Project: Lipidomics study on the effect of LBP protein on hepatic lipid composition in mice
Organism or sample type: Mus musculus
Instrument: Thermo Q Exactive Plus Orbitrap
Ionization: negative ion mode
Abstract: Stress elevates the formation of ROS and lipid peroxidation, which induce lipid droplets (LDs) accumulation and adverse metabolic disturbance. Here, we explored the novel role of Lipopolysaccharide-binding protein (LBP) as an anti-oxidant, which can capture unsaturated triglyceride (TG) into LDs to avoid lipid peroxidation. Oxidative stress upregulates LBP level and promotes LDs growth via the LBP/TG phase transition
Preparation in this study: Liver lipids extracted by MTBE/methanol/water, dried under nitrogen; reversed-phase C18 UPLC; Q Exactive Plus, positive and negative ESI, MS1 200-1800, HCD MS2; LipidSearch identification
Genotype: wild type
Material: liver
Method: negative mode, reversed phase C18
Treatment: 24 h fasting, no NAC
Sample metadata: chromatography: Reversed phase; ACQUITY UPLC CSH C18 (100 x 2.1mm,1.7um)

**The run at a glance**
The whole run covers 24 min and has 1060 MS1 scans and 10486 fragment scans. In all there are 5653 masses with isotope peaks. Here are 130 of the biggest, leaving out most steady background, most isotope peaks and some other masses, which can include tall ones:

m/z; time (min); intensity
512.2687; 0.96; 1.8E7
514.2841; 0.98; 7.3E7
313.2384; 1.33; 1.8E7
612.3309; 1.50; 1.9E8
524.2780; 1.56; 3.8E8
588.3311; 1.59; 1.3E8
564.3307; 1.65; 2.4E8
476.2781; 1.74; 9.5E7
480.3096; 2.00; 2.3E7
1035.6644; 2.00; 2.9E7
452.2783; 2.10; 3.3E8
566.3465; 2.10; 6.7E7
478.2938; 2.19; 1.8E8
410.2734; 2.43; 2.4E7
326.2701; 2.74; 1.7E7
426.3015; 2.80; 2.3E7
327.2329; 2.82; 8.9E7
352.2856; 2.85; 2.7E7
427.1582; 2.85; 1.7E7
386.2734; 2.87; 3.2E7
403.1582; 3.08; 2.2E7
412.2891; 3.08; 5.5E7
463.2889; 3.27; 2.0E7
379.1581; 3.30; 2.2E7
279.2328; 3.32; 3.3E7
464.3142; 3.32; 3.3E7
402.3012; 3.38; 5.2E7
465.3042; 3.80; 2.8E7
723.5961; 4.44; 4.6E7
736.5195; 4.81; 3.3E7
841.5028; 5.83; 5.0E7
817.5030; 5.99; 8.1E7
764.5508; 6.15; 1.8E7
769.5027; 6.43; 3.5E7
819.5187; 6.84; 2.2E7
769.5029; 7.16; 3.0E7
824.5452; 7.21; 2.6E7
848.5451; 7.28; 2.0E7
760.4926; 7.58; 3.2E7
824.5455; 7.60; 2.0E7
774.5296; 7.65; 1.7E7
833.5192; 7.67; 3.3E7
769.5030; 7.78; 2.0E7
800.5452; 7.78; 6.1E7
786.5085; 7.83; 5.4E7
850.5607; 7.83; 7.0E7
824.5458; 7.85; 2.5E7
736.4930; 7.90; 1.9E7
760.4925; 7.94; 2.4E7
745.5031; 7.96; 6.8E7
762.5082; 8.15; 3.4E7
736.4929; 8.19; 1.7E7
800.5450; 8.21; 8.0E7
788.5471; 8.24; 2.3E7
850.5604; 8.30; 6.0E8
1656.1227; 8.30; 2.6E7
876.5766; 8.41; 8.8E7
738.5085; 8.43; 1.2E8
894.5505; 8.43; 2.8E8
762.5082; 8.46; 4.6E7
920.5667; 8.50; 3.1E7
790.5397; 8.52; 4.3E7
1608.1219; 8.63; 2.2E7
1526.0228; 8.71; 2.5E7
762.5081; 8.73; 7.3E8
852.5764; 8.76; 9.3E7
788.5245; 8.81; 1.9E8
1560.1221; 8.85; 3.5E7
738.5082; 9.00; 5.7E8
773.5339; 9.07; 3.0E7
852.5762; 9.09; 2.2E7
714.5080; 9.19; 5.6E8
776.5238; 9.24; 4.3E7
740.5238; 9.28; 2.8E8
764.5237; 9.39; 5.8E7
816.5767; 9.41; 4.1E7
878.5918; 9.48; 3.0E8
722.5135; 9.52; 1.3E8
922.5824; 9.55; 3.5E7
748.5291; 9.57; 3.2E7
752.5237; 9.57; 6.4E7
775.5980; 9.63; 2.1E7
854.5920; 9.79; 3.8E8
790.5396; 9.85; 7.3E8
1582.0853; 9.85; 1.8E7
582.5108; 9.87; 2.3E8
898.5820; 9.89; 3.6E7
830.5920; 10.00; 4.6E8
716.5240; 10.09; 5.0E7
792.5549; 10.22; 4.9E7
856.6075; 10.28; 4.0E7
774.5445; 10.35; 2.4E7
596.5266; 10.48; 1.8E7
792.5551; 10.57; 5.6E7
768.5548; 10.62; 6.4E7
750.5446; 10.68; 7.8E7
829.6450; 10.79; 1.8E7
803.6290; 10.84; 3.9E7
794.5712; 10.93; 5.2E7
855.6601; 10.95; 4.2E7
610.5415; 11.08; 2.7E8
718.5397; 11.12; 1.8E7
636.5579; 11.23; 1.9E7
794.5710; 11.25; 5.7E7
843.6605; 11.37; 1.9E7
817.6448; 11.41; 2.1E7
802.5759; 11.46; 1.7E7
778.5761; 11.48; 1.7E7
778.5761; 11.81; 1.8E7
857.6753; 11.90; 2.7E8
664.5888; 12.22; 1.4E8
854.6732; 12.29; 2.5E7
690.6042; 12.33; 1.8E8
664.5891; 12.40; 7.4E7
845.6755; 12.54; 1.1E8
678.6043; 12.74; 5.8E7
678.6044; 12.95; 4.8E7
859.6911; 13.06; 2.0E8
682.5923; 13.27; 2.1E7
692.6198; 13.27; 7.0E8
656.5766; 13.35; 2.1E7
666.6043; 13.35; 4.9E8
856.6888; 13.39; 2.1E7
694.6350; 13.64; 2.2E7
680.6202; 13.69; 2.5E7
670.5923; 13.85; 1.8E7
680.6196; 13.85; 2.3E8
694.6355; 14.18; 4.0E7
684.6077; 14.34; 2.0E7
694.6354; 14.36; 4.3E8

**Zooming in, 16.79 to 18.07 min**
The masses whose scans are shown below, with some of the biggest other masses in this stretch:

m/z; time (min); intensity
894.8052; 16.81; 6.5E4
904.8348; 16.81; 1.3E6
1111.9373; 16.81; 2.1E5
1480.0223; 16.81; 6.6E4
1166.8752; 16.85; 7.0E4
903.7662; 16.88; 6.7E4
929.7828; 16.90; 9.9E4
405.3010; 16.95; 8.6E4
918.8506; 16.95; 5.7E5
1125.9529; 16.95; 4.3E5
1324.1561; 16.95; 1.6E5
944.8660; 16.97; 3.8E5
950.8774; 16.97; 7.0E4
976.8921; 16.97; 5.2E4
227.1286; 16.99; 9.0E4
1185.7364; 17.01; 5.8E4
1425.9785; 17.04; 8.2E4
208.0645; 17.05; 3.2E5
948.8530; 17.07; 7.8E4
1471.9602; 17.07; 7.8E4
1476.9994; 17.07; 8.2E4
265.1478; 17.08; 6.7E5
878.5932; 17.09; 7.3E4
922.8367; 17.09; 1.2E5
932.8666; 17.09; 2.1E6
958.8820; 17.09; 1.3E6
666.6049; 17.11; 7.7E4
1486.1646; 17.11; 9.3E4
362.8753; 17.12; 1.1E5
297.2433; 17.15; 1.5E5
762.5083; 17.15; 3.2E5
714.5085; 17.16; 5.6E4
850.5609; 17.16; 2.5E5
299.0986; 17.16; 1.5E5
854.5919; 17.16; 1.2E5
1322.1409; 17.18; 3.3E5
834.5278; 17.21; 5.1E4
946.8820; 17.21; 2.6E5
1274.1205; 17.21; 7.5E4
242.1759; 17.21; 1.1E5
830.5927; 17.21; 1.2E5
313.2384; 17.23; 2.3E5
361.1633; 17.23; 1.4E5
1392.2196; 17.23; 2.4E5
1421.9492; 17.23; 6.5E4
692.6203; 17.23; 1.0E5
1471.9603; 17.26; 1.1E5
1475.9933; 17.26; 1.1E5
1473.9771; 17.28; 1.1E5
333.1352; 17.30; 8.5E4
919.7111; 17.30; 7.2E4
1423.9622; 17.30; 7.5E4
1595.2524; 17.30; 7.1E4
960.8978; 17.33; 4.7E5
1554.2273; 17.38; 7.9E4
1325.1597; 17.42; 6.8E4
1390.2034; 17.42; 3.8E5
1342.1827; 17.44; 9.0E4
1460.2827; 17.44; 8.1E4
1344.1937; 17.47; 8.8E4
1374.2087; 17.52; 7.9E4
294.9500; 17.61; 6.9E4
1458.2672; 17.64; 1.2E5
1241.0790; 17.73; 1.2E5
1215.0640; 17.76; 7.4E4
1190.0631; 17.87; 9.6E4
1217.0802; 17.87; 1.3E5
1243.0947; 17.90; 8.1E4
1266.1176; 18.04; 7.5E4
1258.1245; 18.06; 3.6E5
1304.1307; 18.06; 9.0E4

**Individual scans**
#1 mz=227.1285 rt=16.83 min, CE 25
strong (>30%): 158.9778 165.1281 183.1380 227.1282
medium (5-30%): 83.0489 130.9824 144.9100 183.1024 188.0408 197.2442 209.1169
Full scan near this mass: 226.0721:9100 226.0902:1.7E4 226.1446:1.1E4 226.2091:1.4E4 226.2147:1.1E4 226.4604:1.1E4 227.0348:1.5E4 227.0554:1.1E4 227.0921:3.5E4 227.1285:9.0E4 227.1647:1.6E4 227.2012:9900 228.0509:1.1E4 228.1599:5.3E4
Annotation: A weak lead: FA 12:2;O2, C12H20O4, [M-H]-. The spectrum may be mixed.
Peak formulas, by exact mass:
  165.1281 = C11H17O- (CH2O3 lost)
  183.1024 = C10H15O3- (C2H4O lost)
  183.1380 = C11H19O2- (CO2 lost)
  227.1282 = C12H19O4- (precursor)

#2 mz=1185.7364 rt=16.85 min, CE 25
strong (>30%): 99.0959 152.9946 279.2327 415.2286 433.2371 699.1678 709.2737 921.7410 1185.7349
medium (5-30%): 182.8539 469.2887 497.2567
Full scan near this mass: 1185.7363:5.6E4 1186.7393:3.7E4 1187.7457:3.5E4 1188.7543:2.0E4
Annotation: Best ion formula, uncertain: C63H111O16P2-. Likely class: Glycerophospholipids.
Peak formulas, by exact mass:
  279.2327 = C18H31O2-
  415.2286 = C28H31O3-
  433.2371 = C28H33O4-
  709.2737 = C31H51O14P2-
  921.7410 = C55H101O10-
  1185.7349 = C63H111O16P2- (precursor)

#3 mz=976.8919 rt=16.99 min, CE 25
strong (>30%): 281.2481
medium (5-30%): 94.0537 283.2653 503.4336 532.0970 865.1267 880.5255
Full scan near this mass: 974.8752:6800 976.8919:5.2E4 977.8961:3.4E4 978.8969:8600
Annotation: Best ion formula, uncertain: C61H118NO7-.
Peak formulas, by exact mass:
  281.2481 = C18H33O2-
  503.4336 = C32H57NO3-•

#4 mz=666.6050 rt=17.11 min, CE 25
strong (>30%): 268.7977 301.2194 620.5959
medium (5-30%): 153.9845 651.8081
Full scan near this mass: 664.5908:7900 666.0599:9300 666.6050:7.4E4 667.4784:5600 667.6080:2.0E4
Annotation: Best ion formula, uncertain: C41H80NO5-.

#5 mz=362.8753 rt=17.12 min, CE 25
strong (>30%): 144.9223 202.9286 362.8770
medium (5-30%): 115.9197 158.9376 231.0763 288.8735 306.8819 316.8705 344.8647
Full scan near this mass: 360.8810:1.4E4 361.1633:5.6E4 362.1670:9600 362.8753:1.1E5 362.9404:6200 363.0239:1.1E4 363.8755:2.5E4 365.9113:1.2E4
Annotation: Likely inorganic or metal-containing ion.

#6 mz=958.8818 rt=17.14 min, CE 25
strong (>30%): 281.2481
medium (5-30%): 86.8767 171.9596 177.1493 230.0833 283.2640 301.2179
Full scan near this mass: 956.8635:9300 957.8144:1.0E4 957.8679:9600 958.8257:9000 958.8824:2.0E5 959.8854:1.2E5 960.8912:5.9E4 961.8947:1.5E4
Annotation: Best ion formula, uncertain: C61H116NO6-. A better scan would help confirm this.
Peak formulas, by exact mass:
  177.1493 = C9H21O3-
  281.2481 = C18H33O2-
  283.2640 = C18H35O2-
  301.2179 = C20H29O2-

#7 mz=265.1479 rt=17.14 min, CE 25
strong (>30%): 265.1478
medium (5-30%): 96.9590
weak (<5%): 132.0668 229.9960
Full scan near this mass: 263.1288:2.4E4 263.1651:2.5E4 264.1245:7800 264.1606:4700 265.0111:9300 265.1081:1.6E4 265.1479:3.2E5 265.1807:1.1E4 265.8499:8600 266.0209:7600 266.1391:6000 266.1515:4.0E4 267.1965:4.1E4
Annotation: Best ion formula, uncertain: C12H25O4S-.

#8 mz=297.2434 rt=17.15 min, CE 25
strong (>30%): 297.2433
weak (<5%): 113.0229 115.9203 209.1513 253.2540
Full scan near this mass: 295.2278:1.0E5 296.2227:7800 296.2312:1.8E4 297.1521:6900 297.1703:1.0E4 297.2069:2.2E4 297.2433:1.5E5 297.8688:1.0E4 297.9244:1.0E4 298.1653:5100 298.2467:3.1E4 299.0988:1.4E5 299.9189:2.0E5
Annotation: Ion formula C18H33O3-; adduct and structure open.

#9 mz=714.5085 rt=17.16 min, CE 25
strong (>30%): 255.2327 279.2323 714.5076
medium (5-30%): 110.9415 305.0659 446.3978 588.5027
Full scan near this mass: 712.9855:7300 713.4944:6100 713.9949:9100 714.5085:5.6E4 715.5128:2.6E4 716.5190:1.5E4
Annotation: Probably PE 34:2, C39H74NO8P, as [M-H]-.
Peak formulas, by exact mass:
  255.2327 = C16H31O2-
  279.2323 = C18H31O2-
  714.5076 = C39H73NO8P- (precursor)

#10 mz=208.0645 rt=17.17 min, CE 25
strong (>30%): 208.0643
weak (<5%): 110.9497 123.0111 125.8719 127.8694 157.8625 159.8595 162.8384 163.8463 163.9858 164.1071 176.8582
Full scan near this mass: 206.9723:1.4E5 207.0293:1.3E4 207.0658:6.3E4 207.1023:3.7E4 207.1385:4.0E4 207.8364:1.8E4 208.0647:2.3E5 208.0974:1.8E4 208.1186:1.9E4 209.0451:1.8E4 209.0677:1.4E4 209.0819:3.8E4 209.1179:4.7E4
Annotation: Likely inorganic or metal-containing ion.

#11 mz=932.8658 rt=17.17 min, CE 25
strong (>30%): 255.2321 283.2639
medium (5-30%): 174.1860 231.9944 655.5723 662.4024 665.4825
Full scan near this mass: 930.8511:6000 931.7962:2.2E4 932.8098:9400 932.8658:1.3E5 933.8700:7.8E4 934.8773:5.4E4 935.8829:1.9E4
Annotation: Best ion formula, uncertain: C59H114NO6-.
Peak formulas, by exact mass:
  174.1860 = C10H24NO-
  255.2321 = C16H31O2-
  283.2639 = C18H35O2-

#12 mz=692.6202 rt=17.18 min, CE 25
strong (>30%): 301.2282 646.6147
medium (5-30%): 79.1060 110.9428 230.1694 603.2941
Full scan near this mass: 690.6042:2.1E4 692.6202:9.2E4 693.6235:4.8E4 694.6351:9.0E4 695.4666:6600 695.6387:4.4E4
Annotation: Best ion formula, uncertain: C43H82NO5-.

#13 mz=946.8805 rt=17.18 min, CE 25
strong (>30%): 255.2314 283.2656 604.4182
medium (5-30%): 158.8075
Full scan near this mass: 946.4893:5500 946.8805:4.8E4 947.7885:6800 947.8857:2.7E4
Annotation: Best ion formula, uncertain: C60H116NO6-. A better scan would help confirm this.

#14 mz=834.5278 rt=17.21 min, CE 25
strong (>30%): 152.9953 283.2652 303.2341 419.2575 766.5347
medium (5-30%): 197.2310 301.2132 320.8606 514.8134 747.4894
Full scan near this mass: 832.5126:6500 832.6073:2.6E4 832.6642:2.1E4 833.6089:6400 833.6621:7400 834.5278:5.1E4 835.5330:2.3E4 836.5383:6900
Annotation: Ion formula C46H77NO10P-; adduct and structure open. A better scan would help confirm this.

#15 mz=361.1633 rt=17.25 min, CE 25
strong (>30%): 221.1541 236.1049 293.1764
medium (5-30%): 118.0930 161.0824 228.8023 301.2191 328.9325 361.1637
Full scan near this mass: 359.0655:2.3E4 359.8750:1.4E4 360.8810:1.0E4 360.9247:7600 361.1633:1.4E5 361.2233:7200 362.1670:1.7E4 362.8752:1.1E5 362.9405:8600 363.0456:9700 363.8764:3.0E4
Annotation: Ion C18H26NaO6-, likely [M-H+HCOONa]- of C17H26O4; structure open. Another ion of the same compound would help confirm this.
Peak formulas, by exact mass:
  161.0824 = C7H13O4-
  221.1541 = C14H21O2-
  236.1049 = C13H16O4-•
  293.1764 = C17H25O4- (CHNaO2 lost)
  361.1637 = C18H26NaO6- (precursor)

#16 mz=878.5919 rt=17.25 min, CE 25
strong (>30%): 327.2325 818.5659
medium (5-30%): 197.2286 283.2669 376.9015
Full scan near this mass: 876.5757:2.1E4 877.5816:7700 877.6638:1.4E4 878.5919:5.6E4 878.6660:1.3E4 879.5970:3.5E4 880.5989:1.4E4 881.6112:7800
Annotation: A weak lead: PC 40:6, C48H84NO8P, [M+HCOO]-.

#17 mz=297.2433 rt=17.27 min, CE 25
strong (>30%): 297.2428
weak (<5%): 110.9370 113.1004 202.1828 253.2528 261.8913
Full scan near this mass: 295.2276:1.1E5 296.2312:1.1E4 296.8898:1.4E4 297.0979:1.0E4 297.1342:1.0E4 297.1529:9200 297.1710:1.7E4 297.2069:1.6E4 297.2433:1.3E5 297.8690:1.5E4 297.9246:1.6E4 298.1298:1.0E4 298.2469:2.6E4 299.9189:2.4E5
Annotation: Best ion formula, uncertain: C18H33O3-.

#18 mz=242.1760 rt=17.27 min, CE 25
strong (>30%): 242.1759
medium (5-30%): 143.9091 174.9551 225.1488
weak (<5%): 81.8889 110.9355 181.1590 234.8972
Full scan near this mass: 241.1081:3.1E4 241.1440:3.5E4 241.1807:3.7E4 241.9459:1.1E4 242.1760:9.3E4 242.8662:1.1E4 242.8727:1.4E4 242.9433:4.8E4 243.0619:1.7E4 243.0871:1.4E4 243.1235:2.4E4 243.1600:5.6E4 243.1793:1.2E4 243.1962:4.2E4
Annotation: Best ion formula, uncertain: C13H24NO3-. A better scan would help confirm this.

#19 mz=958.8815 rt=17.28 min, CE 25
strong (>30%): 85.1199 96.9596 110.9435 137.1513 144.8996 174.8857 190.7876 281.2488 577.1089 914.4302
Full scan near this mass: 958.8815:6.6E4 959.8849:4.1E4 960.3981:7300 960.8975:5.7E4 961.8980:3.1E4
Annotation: Best ion formula, uncertain: C61H116NO6-. Some main peaks are unassigned, so the spectrum may be mixed.

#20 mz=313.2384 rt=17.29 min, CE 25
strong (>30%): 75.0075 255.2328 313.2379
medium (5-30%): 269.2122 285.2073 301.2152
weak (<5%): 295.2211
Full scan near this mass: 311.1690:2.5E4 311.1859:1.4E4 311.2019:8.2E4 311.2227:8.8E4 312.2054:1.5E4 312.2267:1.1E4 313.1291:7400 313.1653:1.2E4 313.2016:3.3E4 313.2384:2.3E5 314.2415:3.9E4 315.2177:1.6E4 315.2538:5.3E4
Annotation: Ion C18H33O4-, likely [M-H]- of C18H34O4; structure open.

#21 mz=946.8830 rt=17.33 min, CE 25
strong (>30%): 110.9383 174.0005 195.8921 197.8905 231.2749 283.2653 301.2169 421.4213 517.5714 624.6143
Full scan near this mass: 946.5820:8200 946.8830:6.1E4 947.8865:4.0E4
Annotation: Best ion formula, uncertain: C60H116NO6-. A better scan would help confirm this. Some main peaks are unassigned, so the spectrum may be mixed.

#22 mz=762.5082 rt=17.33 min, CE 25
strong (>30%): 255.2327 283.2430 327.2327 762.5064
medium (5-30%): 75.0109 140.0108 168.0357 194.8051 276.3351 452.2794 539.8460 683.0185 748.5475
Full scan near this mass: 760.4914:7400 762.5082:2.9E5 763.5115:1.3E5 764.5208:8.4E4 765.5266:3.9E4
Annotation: The fragments point to phosphatidylethanolamine: PE 16:0_22:6, C43H74NO8P, [M-H]-.
Peak formulas, by exact mass:
  140.0108 = C2H7NO4P-
  255.2327 = C16H31O2-
  283.2430 = C21H31-
  327.2327 = C22H31O2-
  452.2794 = C28H38NO4-
  762.5064 = C43H73NO8P- (precursor)

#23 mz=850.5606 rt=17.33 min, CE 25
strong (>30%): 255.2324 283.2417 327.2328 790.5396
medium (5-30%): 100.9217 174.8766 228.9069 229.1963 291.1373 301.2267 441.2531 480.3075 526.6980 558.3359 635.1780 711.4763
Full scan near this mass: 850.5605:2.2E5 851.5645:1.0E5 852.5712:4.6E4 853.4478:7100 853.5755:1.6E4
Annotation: Lipid: PC 16:0_22:6 (C46H80NO8P, [M+HCOO]-).
Peak formulas, by exact mass:
  229.1963 = C17H25-
  255.2324 = C16H31O2-
  291.1373 = C13H24O5P-
  327.2328 = C22H31O2-
  480.3075 = C27H44O7-•
  558.3359 = C32H49NO5P-
  790.5396 = C45H77NO8P- (C2H4O2 lost)

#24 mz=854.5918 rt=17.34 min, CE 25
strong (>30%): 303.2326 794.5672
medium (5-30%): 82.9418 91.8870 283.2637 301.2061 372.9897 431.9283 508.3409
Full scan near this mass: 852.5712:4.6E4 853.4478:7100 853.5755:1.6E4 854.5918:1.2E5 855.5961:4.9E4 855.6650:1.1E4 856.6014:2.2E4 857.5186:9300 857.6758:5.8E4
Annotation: Lipid: PC 18:0_20:4 (C46H84NO8P, [M+HCOO]-).
Peak formulas, by exact mass:
  283.2637 = C18H35O2-
  303.2326 = C20H31O2-
  508.3409 = C25H51NO7P-

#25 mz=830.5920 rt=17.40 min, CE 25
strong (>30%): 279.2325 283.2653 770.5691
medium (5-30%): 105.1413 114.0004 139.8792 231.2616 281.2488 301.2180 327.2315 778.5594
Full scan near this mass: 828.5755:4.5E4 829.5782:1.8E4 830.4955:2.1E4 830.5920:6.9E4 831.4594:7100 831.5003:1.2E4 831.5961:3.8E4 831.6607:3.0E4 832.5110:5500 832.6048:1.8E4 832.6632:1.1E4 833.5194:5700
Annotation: PC 18:0_18:2, C44H84NO8P, [M+HCOO]-; phosphatidylcholine by its class-specific fragments.
Peak formulas, by exact mass:
  279.2325 = C18H31O2-
  281.2488 = C18H33O2-
  770.5691 = C43H81NO8P- (C2H4O2 lost)
  778.5594 = C41H81NO10P- (C4H4 lost)

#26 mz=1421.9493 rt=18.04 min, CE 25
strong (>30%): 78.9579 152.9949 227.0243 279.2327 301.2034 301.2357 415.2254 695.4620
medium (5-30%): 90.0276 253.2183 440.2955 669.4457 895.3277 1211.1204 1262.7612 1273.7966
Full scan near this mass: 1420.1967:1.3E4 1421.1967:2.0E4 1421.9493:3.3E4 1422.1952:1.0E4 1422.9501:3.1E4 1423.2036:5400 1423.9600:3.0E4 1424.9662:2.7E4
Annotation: Ion C79H139O17P2-, likely [M-H]- of C79H140O17P2; structure open.

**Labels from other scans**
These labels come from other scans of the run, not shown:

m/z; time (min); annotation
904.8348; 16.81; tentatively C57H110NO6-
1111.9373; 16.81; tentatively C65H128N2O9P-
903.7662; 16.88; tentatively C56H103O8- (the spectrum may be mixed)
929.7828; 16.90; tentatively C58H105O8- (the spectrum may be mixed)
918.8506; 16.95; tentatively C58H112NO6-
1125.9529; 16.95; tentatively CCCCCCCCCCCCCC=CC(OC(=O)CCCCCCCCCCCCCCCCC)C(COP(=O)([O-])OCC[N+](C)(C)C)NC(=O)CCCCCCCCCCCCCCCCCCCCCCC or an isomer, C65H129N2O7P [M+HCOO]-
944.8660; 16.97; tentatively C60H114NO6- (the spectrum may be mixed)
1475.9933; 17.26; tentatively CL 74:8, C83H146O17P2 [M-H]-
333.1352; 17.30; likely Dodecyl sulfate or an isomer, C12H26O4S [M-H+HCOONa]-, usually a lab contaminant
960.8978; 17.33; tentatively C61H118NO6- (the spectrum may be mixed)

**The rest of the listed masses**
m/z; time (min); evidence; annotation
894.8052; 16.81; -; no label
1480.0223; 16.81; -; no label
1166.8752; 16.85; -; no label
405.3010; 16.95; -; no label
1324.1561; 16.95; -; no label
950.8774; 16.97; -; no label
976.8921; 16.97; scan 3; tentatively C61H118NO7-
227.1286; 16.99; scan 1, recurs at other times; tentatively FA 12:2;O2, C12H20O4 [M-H]- (the spectrum may be mixed) (perhaps background, or a peak's tail)
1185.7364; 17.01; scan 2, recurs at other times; tentatively C63H111O16P2- (perhaps background, or a peak's tail)
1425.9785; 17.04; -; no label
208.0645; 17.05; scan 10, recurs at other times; probably an inorganic or metal-containing ion (perhaps background, or a peak's tail)
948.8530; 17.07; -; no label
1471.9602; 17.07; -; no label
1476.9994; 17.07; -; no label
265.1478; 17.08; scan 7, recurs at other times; tentatively C12H25O4S- (perhaps background, or a peak's tail)
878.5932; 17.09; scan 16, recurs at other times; tentatively PC 40:6, C48H84NO8P [M+HCOO]- (perhaps background, or a peak's tail)
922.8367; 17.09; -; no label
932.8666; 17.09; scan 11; tentatively C59H114NO6-
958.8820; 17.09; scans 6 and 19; tentatively C61H116NO6-
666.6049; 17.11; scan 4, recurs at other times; tentatively C41H80NO5- (perhaps background, or a peak's tail)
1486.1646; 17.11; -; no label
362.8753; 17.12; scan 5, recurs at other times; probably an inorganic or metal-containing ion (perhaps background, or a peak's tail)
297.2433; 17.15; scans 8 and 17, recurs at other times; probably C18H33O3- (perhaps background, or a peak's tail)
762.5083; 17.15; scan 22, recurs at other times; PE 16:0_22:6, C43H74NO8P [M-H]- (perhaps background, or a peak's tail)
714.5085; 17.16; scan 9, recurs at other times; likely PE 34:2, C39H74NO8P [M-H]- (perhaps background, or a peak's tail)
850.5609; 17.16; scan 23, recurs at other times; PC 16:0_22:6, C46H80NO8P [M+HCOO]- (perhaps background, or a peak's tail)
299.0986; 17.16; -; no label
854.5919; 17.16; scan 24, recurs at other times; PC 18:0_20:4, C46H84NO8P [M+HCOO]- (perhaps background, or a peak's tail)
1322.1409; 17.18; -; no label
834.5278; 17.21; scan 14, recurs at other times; probably C46H77NO10P- (perhaps background, or a peak's tail)
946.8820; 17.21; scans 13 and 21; tentatively C60H116NO6-
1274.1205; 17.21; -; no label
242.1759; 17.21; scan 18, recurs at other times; tentatively C13H24NO3- (perhaps background, or a peak's tail)
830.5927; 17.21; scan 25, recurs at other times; PC 18:0_18:2, C44H84NO8P [M+HCOO]- (perhaps background, or a peak's tail)
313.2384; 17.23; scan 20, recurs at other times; probably C18H34O4 [M-H]- (perhaps background, or a peak's tail)
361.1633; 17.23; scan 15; probably C17H26O4 [M-H+HCOONa]-
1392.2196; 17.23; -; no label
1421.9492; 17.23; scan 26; probably C79H140O17P2 [M-H]-
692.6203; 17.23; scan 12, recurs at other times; tentatively C43H82NO5- (perhaps background, or a peak's tail)
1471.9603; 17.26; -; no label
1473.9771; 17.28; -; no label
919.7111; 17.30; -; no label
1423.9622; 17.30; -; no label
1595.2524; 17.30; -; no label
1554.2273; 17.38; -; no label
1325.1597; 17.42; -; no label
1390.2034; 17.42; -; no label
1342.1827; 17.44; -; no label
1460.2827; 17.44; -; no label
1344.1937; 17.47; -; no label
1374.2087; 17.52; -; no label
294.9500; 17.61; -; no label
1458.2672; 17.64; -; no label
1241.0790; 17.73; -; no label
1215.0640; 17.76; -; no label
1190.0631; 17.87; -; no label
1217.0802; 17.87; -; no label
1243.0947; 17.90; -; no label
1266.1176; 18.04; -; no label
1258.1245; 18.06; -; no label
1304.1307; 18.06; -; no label